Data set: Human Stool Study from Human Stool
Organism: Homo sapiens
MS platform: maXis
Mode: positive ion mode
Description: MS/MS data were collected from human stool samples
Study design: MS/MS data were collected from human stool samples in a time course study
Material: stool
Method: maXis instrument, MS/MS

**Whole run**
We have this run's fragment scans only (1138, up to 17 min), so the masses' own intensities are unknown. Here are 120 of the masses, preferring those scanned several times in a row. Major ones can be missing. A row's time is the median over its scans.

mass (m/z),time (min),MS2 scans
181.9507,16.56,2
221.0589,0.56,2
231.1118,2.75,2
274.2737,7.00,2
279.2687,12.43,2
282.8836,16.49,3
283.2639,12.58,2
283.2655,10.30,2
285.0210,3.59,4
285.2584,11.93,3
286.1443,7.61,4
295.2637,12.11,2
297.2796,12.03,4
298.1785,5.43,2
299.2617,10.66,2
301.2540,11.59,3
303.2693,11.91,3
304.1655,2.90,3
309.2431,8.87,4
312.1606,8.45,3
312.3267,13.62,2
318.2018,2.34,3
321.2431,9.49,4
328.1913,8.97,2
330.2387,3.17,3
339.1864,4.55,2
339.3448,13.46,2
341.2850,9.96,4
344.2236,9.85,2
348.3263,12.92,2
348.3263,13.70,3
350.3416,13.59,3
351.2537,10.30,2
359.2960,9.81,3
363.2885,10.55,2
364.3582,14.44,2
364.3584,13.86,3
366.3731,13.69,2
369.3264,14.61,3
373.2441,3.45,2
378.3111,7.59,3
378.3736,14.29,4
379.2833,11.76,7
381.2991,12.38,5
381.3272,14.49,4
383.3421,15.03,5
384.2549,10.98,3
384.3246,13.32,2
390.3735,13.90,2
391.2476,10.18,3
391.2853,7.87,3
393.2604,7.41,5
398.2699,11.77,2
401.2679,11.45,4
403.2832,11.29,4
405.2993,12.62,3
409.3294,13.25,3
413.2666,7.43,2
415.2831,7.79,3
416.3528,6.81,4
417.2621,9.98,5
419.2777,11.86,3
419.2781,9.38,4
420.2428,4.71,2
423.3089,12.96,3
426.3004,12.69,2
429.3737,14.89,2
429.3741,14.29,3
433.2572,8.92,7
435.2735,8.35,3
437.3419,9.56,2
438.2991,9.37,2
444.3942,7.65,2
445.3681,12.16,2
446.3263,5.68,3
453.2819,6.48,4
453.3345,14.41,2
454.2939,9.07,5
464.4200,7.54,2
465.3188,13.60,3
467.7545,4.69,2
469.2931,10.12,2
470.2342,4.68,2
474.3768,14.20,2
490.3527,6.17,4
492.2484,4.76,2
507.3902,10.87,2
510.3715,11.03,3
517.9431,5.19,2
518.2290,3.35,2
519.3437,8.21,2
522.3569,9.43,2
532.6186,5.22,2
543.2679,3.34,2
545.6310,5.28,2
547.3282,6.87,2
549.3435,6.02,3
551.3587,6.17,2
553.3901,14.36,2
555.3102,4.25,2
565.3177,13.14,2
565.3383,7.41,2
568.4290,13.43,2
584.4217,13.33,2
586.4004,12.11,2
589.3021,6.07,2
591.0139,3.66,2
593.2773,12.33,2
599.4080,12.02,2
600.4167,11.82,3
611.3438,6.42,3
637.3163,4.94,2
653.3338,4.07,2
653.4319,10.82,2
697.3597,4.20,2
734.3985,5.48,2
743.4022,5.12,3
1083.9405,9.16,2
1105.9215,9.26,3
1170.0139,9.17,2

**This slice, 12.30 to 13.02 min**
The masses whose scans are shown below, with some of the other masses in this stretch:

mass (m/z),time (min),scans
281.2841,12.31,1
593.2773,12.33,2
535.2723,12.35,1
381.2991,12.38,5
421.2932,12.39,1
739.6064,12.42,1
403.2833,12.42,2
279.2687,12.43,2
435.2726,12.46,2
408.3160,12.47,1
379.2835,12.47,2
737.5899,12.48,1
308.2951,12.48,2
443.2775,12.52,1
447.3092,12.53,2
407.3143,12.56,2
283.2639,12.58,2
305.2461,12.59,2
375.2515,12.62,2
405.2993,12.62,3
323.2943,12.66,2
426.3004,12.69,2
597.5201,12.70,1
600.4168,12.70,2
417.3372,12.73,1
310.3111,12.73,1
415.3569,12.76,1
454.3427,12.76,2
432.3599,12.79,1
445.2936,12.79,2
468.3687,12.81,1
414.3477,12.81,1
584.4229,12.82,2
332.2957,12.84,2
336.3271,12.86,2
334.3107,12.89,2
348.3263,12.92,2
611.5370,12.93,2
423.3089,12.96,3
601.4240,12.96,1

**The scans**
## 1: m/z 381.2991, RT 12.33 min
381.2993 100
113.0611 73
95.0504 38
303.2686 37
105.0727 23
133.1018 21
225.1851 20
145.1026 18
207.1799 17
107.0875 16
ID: Fragments with one fitting formula: 145.1026 C11H13+, 133.1018 C10H13+, 113.0611 C6H9O2+, 95.0504 C6H7O+. Candidate ion formulas, none certain: C23H41O4+, score 0.35. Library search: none.

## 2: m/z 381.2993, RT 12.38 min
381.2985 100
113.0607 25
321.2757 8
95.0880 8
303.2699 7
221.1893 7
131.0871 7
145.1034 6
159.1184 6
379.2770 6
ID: Fragments with one fitting formula: 159.1184 C12H15+, 131.0871 C10H11+, 113.0607 C6H9O2+. No confident formula. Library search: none.

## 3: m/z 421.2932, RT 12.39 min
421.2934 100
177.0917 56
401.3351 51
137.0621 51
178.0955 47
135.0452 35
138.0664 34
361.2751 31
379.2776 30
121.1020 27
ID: Fragments with one fitting formula: 138.0664 C6H8N3O+, 121.1020 C9H13+. No confident formula. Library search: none.

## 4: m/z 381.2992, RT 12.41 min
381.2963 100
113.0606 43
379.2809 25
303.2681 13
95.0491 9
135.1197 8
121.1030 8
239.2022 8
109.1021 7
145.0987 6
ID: Fragments with one fitting formula: 113.0606 C6H9O2+, 109.1021 C8H13+. No confident formula. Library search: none.

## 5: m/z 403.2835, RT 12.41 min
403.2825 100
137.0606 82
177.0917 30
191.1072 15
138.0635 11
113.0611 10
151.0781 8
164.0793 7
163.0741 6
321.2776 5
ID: Fragments with one fitting formula: 113.0611 C6H9O2+. No confident formula. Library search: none.

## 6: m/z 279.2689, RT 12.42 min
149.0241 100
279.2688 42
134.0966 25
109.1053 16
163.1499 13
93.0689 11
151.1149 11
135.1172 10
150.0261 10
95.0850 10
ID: Ion formula probably C19H35O+. Some main peaks are unassigned, so the spectrum may be mixed.

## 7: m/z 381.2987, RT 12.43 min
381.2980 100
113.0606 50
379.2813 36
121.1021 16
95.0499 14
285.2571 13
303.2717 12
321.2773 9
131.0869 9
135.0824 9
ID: Precursor loses C2H4O2 to 321.2773. Fragments with one fitting formula: 131.0869 C10H11+, 121.1021 C9H13+, 113.0606 C6H9O2+, 95.0499 C6H7O+. No confident formula. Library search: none.

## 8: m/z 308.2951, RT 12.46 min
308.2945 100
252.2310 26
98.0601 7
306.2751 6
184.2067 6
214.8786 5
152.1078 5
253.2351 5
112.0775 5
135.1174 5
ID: Ion formula probably C20H38NO+.

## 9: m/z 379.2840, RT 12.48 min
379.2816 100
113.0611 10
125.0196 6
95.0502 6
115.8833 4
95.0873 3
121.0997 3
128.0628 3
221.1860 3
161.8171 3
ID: Fragments with one fitting formula: 113.0611 C6H9O2+, 95.0502 C6H7O+. No confident formula. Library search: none.

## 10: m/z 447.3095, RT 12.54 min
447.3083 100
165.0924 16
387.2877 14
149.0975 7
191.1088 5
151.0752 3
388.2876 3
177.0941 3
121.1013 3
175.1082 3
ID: Precursor loses C2H4O2 to 387.2877. Fragments with one fitting formula: 149.0975 C10H13O+, 121.1013 C9H13+. No confident formula. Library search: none.

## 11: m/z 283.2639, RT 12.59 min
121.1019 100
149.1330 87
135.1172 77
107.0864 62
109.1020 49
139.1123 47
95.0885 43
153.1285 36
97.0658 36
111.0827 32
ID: Likely formula C18H34O2 ([M+H]+, ion C18H35O2+). Confidence 0.84.
Peak assignments:
  97.0658: C6H9O+
  107.0864: C8H11+
  109.1020: C8H13+
  121.1019: C9H13+
  135.1172: C10H15+
  139.1123: C9H15O+
  149.1330: C11H17+
  153.1285: C10H17O+

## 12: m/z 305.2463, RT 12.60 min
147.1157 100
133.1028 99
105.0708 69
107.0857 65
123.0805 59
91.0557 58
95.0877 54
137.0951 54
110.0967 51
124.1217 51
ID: Elutes with scan 11, and the two masses fit one molecule, C18H34O2, as [M+H]+ there and [M+Na]+ here. The ion is then C18H34NaO2+.

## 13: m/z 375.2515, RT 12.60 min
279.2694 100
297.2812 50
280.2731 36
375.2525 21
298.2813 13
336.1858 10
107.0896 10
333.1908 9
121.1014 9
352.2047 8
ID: Fragments with one fitting formula: 121.1014 C9H13+. No confident formula. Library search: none.

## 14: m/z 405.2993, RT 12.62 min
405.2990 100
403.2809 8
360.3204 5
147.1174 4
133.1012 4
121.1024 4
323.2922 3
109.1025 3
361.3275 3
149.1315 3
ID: Ion formula probably C25H41O4+. This scan alone may not settle the call.

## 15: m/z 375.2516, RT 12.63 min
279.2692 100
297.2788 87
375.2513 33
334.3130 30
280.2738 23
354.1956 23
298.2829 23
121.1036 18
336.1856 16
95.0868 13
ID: Fragments with one fitting formula: 95.0868 C7H11+. No confident formula. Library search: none.

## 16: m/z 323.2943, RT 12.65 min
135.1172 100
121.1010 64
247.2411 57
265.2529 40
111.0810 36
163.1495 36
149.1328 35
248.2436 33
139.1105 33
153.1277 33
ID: Composition C21H39O2+; not identified further.

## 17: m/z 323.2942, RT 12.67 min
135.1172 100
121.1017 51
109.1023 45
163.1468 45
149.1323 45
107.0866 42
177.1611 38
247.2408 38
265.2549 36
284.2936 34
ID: Composition C21H39O2+; not identified further.

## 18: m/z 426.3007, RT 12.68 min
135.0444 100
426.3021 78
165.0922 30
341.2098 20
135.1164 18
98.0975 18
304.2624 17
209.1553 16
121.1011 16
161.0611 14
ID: Ion formula probably C27H40NO3+. Confidence 0.74.
Peak assignments:
  98.0975: C6H12N+
  121.1011: C9H13+
  135.0444: C8H7O2+
  135.1164: C10H15+
  161.0611: C10H9O2+
  165.0922: C10H13O2+
  209.1553: C13H21O2+
  426.3021: C27H40NO3+ (precursor)

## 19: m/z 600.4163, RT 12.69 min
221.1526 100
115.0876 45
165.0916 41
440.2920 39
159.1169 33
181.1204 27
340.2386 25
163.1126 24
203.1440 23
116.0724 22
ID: Fragments with one fitting formula: 159.1169 C12H15+, 115.0876 C5H11N2O+. No confident formula. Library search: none.

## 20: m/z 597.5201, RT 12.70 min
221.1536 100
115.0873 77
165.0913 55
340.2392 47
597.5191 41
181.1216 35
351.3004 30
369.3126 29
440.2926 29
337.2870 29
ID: Likely formula C35H68N2O5 ([M+H]+, ion C35H69N2O5+). This scan alone may not settle the call. Confidence 0.71.
Peak assignments:
  115.0873: C5H11N2O+
  165.0913: C10H13O2+
  221.1536: C14H21O2+
  337.2870: C20H37N2O2+
  340.2392: C18H32N2O4+•
  351.3004: C21H39N2O2+
  369.3126: C21H41N2O3+
  597.5191: C35H69N2O5+ (precursor)
Candidates for C35H68N2O5 [M+H]+, with the chance of each:
  NAOrn 14:0/16:0, CCCCCCCCCCCCCC(=O)OC(CCCCCCCC)CCCCCCC(=O)NC(CCCN)C(=O)O 10%
  CCCCCCCCCCCCCCC(=O)OC(CCCCCCC)CCCCCCC(=O)NC(CCCN)C(=O)O 4%
  CCCCCCCCCCCCCCCC(=O)OC(CCCCCC)CCCCCCC(=O)NC(CCCN)C(=O)O 3%
  none of these 83%

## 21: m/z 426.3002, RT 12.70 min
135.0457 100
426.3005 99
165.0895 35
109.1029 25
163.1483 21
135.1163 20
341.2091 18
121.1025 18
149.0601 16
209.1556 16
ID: Ion formula probably C27H40NO3+.

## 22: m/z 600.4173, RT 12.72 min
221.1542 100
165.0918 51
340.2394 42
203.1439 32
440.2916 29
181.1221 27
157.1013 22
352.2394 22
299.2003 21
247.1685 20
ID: Fragments with one fitting formula: 157.1013 C12H13+. No confident formula. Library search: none.

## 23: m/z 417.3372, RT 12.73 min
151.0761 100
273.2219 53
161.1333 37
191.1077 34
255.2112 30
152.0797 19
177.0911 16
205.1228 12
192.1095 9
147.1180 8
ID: Composition C27H45O3+; not identified further. This scan alone may not settle the call. Confidence 0.96.
Peak assignments:
  147.1180: C11H15+
  151.0761: C9H11O2+
  161.1333: C12H17+
  177.0911: C11H13O2+
  191.1077: C12H15O2+
  205.1228: C13H17O2+
  255.2112: C19H27+
  273.2219: C19H29O+
Candidates for C27H44O3 [M+H]+, with the chance of each:
  Tigogenin, CC1CCC2(OC1)OC1CC3C4CCC5CC(O)CCC5(C)C4CCC3(C)C1C2C 11%
  CC1CCC2(OC1)OC1CC3C4CCC5CCC(O)CC5(C)C4CCC3(C)C1C2C 5%
  CC1=C(CCC(C)CO)OC2CC3C4CCC5CC(O)CCC5(C)C4CCC3(C)C12 5%
  CC1CCC2(OC1)OC1CC3C4CCC5CCCCC5(C)C4CC(O)C3(C)C1C2C 4%
  none of these 75%

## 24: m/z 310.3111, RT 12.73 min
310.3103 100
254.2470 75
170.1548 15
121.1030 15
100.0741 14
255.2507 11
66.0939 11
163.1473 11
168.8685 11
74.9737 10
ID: No confident formula. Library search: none.

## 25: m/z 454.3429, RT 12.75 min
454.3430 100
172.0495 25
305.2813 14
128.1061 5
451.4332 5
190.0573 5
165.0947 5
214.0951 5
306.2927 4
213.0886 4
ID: No confident formula. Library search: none.

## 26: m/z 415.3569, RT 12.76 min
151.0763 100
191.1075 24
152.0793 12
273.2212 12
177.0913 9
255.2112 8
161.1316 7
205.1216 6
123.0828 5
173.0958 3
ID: Ion formula probably C28H47O2+. Confidence 0.87. Likely class: Prenol lipids.
Peak assignments:
  151.0763: C9H11O2+
  177.0913: C11H13O2+
  191.1075: C12H15O2+
  255.2112: C19H27+
  273.2212: C19H29O+
Candidates for C28H46O2 [M+H]+, with the chance of each:
  CC(C)=CCCC(C)CCCC(C)CCCC1(C)CCc2cc(O)c(C)c(C)c2O1 23%
  CC(C)=CCCC(C)CCCC(C)CCCC1(C)CCc2c(C)c(O)cc(C)c2O1 13%
  none of these 64%

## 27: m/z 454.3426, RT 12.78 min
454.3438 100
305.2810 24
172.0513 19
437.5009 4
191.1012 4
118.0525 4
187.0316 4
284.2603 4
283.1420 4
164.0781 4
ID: No confident formula. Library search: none.

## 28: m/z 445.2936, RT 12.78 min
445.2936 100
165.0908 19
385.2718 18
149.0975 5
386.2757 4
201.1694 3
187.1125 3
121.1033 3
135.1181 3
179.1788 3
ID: Precursor loses C2H4O2 to 385.2718. Fragments with one fitting formula: 149.0975 C10H13O+, 135.1181 C10H15+. Candidate ion formulas, none certain: C25H42NaO5+, score 0.10. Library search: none.

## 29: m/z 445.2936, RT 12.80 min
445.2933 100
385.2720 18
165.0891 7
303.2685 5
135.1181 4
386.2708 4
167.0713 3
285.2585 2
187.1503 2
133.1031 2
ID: Ion formula probably C25H42NaO5+. Confidence 0.59.
Peak assignments:
  135.1181: C10H15+
  165.0891: C8H14NaO2+
  167.0713: C9H11O3+
  187.1503: C14H19+
  385.2720: C23H38NaO3+ (C2H4O2 lost)
  445.2933: C25H42NaO5+ (precursor)

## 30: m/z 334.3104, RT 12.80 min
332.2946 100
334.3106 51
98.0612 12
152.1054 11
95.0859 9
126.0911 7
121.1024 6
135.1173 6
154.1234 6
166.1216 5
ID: Composition C22H40NO+; not identified further.

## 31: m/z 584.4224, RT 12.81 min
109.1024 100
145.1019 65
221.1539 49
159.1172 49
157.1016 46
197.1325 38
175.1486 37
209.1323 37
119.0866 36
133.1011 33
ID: Fragments with one fitting formula: 159.1172 C12H15+, 157.1016 C12H13+, 145.1019 C11H13+, 133.1011 C10H13+, 119.0866 C9H11+, 109.1024 C8H13+. No confident formula. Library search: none.

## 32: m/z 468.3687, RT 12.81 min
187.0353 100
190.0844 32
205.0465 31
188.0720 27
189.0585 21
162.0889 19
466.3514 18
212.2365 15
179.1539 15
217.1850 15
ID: Ion formula probably C27H50NO5+. Some main peaks are unassigned, so the spectrum may be mixed.

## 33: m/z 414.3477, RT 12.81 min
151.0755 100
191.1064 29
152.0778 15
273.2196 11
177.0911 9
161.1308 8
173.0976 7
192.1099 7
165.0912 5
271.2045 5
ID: Candidate ion formulas, none certain: C26H44N3O+, score 0.18. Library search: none.

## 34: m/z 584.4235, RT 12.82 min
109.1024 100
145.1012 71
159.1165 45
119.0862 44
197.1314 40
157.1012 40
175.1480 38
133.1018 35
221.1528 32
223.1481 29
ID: Fragments with one fitting formula: 157.1012 C12H13+, 145.1012 C11H13+, 133.1018 C10H13+, 119.0862 C9H11+, 109.1024 C8H13+. No confident formula. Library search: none.

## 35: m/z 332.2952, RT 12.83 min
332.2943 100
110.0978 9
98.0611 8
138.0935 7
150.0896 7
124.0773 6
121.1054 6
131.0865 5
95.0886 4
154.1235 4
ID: Ion formula probably C22H38NO+.

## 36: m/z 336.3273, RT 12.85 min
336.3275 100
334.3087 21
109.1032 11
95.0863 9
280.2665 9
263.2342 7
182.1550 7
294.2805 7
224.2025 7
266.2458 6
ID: Precursor loses C3H6 to 294.2805, C4H8 to 280.2665. Fragments with one fitting formula: 95.0863 C7H11+. No confident formula. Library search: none.

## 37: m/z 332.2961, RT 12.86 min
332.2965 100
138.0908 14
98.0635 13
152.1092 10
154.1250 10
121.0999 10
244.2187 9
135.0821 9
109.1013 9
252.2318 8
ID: Ion formula probably C22H38NO+.

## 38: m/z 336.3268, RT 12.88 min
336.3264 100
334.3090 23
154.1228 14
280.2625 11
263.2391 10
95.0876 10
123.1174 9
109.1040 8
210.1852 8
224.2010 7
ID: Fragments with one fitting formula: 123.1174 C9H15+. No confident formula. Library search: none.

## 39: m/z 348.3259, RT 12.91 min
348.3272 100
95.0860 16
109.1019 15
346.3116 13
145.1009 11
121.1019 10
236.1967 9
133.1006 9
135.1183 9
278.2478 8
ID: Candidate ion formulas, none certain: C23H42NO+, score 0.70. If right, neutral C23H41NO, [M+H]+. If C23H42NO+: assigned ions: 278.2478 C18H32NO+, 145.1009 C11H13+, 135.1183 C10H15+, 121.1019 C9H13+, 109.1019 C8H13+, 95.0860 C7H11+. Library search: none.

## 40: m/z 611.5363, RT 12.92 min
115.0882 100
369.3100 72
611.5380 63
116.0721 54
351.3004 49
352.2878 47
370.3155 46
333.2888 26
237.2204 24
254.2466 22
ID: Likely formula C36H70N2O5 ([M+H]+, ion C36H71N2O5+). Confidence 1.00. Likely class: Carboxylic acids and derivatives.
Peak assignments:
  115.0882: C5H11N2O+
  116.0721: C5H10NO2+
  351.3004: C21H39N2O2+
  352.2878: C21H38NO3+
  611.5380: C36H71N2O5+ (precursor)
Candidates for C36H70N2O5 [M+H]+, with the chance of each:
  CCCCCCCCCCCCCCC(=O)OC(CCCCCCC)CCCCCCCC(=O)NC(CCCN)C(=O)O (in silico) 5%
  CCCCCCCCCCCCCC(CC(=O)NC(CCCN)C(=O)O)OC(=O)CCCCCCCCCCCC(C)C (in silico) 5%
  NAOrn 15:0/16:0, CCCCCCCCCCCCCCC(=O)OC(CCCCCCCC)CCCCCCC(=O)NC(CCCN)C(=O)O 3%
  CCCCCCCCCCCCCCC(=O)OC(CCCCCCCCCCCCC)CC(=O)NC(CCCN)C(=O)O (in silico) 3%
  none of these 84%

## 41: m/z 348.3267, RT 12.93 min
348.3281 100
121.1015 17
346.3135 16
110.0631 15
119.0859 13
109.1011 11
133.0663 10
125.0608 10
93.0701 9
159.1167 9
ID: Ion formula probably C23H42NO+.

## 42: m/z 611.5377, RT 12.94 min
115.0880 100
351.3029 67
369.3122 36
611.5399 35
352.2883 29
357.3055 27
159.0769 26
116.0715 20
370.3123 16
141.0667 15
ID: Likely formula C36H70N2O5 ([M+H]+, ion C36H71N2O5+). Confidence 0.93. Likely class: Carboxylic acids and derivatives.
Peak assignments:
  115.0880: C5H11N2O+
  116.0715: C5H10NO2+
  141.0667: C6H9N2O2+
  159.0769: C6H11N2O3+
  351.3029: C21H39N2O2+
  352.2883: C21H38NO3+
  369.3122: C21H41N2O3+
  611.5399: C36H71N2O5+ (precursor)
Candidates for C36H70N2O5 [M+H]+, with the chance of each:
  CCCCCCCCCCCCCC(CC(=O)NC(CCCN)C(=O)O)OC(=O)CCCCCCCCCCCC(C)C (in silico) 8%
  CCCCCCCCCCCCCCC(=O)OC(CCCCCCCCCCCCC)CC(=O)NC(CCCN)C(=O)O (in silico) 3%
  CC(C)CCCCCCCCCCCC(=O)OC(CCCCCCCCCCC(C)C)CC(=O)NC(CCCN)C(=O)O (in silico) 3%
  none of these 86%

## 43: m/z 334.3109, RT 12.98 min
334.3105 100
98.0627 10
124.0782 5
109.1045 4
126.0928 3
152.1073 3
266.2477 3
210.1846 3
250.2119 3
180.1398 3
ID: Ion formula probably C22H40NO+.

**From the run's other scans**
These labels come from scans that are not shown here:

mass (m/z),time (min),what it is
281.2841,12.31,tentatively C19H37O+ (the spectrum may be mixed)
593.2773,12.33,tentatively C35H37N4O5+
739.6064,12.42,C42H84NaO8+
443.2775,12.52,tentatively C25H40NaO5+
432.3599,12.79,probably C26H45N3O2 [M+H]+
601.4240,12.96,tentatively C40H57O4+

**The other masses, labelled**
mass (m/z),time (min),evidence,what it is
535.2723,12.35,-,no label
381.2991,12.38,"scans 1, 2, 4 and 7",no label
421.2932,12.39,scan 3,no label
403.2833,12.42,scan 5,no label
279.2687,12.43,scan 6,tentatively C19H35O+ (the spectrum may be mixed)
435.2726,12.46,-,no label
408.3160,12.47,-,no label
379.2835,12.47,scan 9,no label
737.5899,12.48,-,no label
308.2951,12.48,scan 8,tentatively C20H38NO+
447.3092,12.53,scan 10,no label
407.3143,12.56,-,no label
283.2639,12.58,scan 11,probably C18H34O2 [M+H]+
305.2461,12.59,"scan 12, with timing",probably [M+Na]+ of the molecule that gives 283.2639 (C18H34O2)
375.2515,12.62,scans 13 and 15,no label
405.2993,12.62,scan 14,tentatively C25H41O4+
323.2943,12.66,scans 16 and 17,probably C21H39O2+
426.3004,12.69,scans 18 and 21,tentatively C27H40NO3+
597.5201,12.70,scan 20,probably C35H68N2O5 [M+H]+
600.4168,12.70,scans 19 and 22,no label
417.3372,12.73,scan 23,probably C27H45O3+
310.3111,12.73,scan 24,no label
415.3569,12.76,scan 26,tentatively C28H47O2+
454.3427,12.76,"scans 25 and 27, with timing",probably [M+Na]+ of the molecule that gives 432.3599 (C26H45N3O2)
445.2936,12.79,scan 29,tentatively C25H42NaO5+
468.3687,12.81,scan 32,tentatively C27H50NO5+ (the spectrum may be mixed)
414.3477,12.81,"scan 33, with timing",probably [M+H-H2O]+ of the molecule that gives 432.3599 (C26H45N3O2)
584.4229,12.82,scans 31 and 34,no label
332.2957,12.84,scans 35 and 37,tentatively C22H38NO+
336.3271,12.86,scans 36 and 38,no label
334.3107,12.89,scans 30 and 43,probably C22H40NO+
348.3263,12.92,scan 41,tentatively C23H42NO+
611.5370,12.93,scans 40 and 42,probably C36H70N2O5 [M+H]+
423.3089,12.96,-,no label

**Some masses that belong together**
- At 12.58 min, 2 masses probably come from one molecule, C18H34O2: 283.2639 [M+H]+ and 305.2461 [M+Na]+.
- At 12.79 min, 3 masses probably come from one molecule, C26H45N3O2: 432.3599 [M+H]+, 454.3427 [M+Na]+ and 414.3477 [M+H-H2O]+.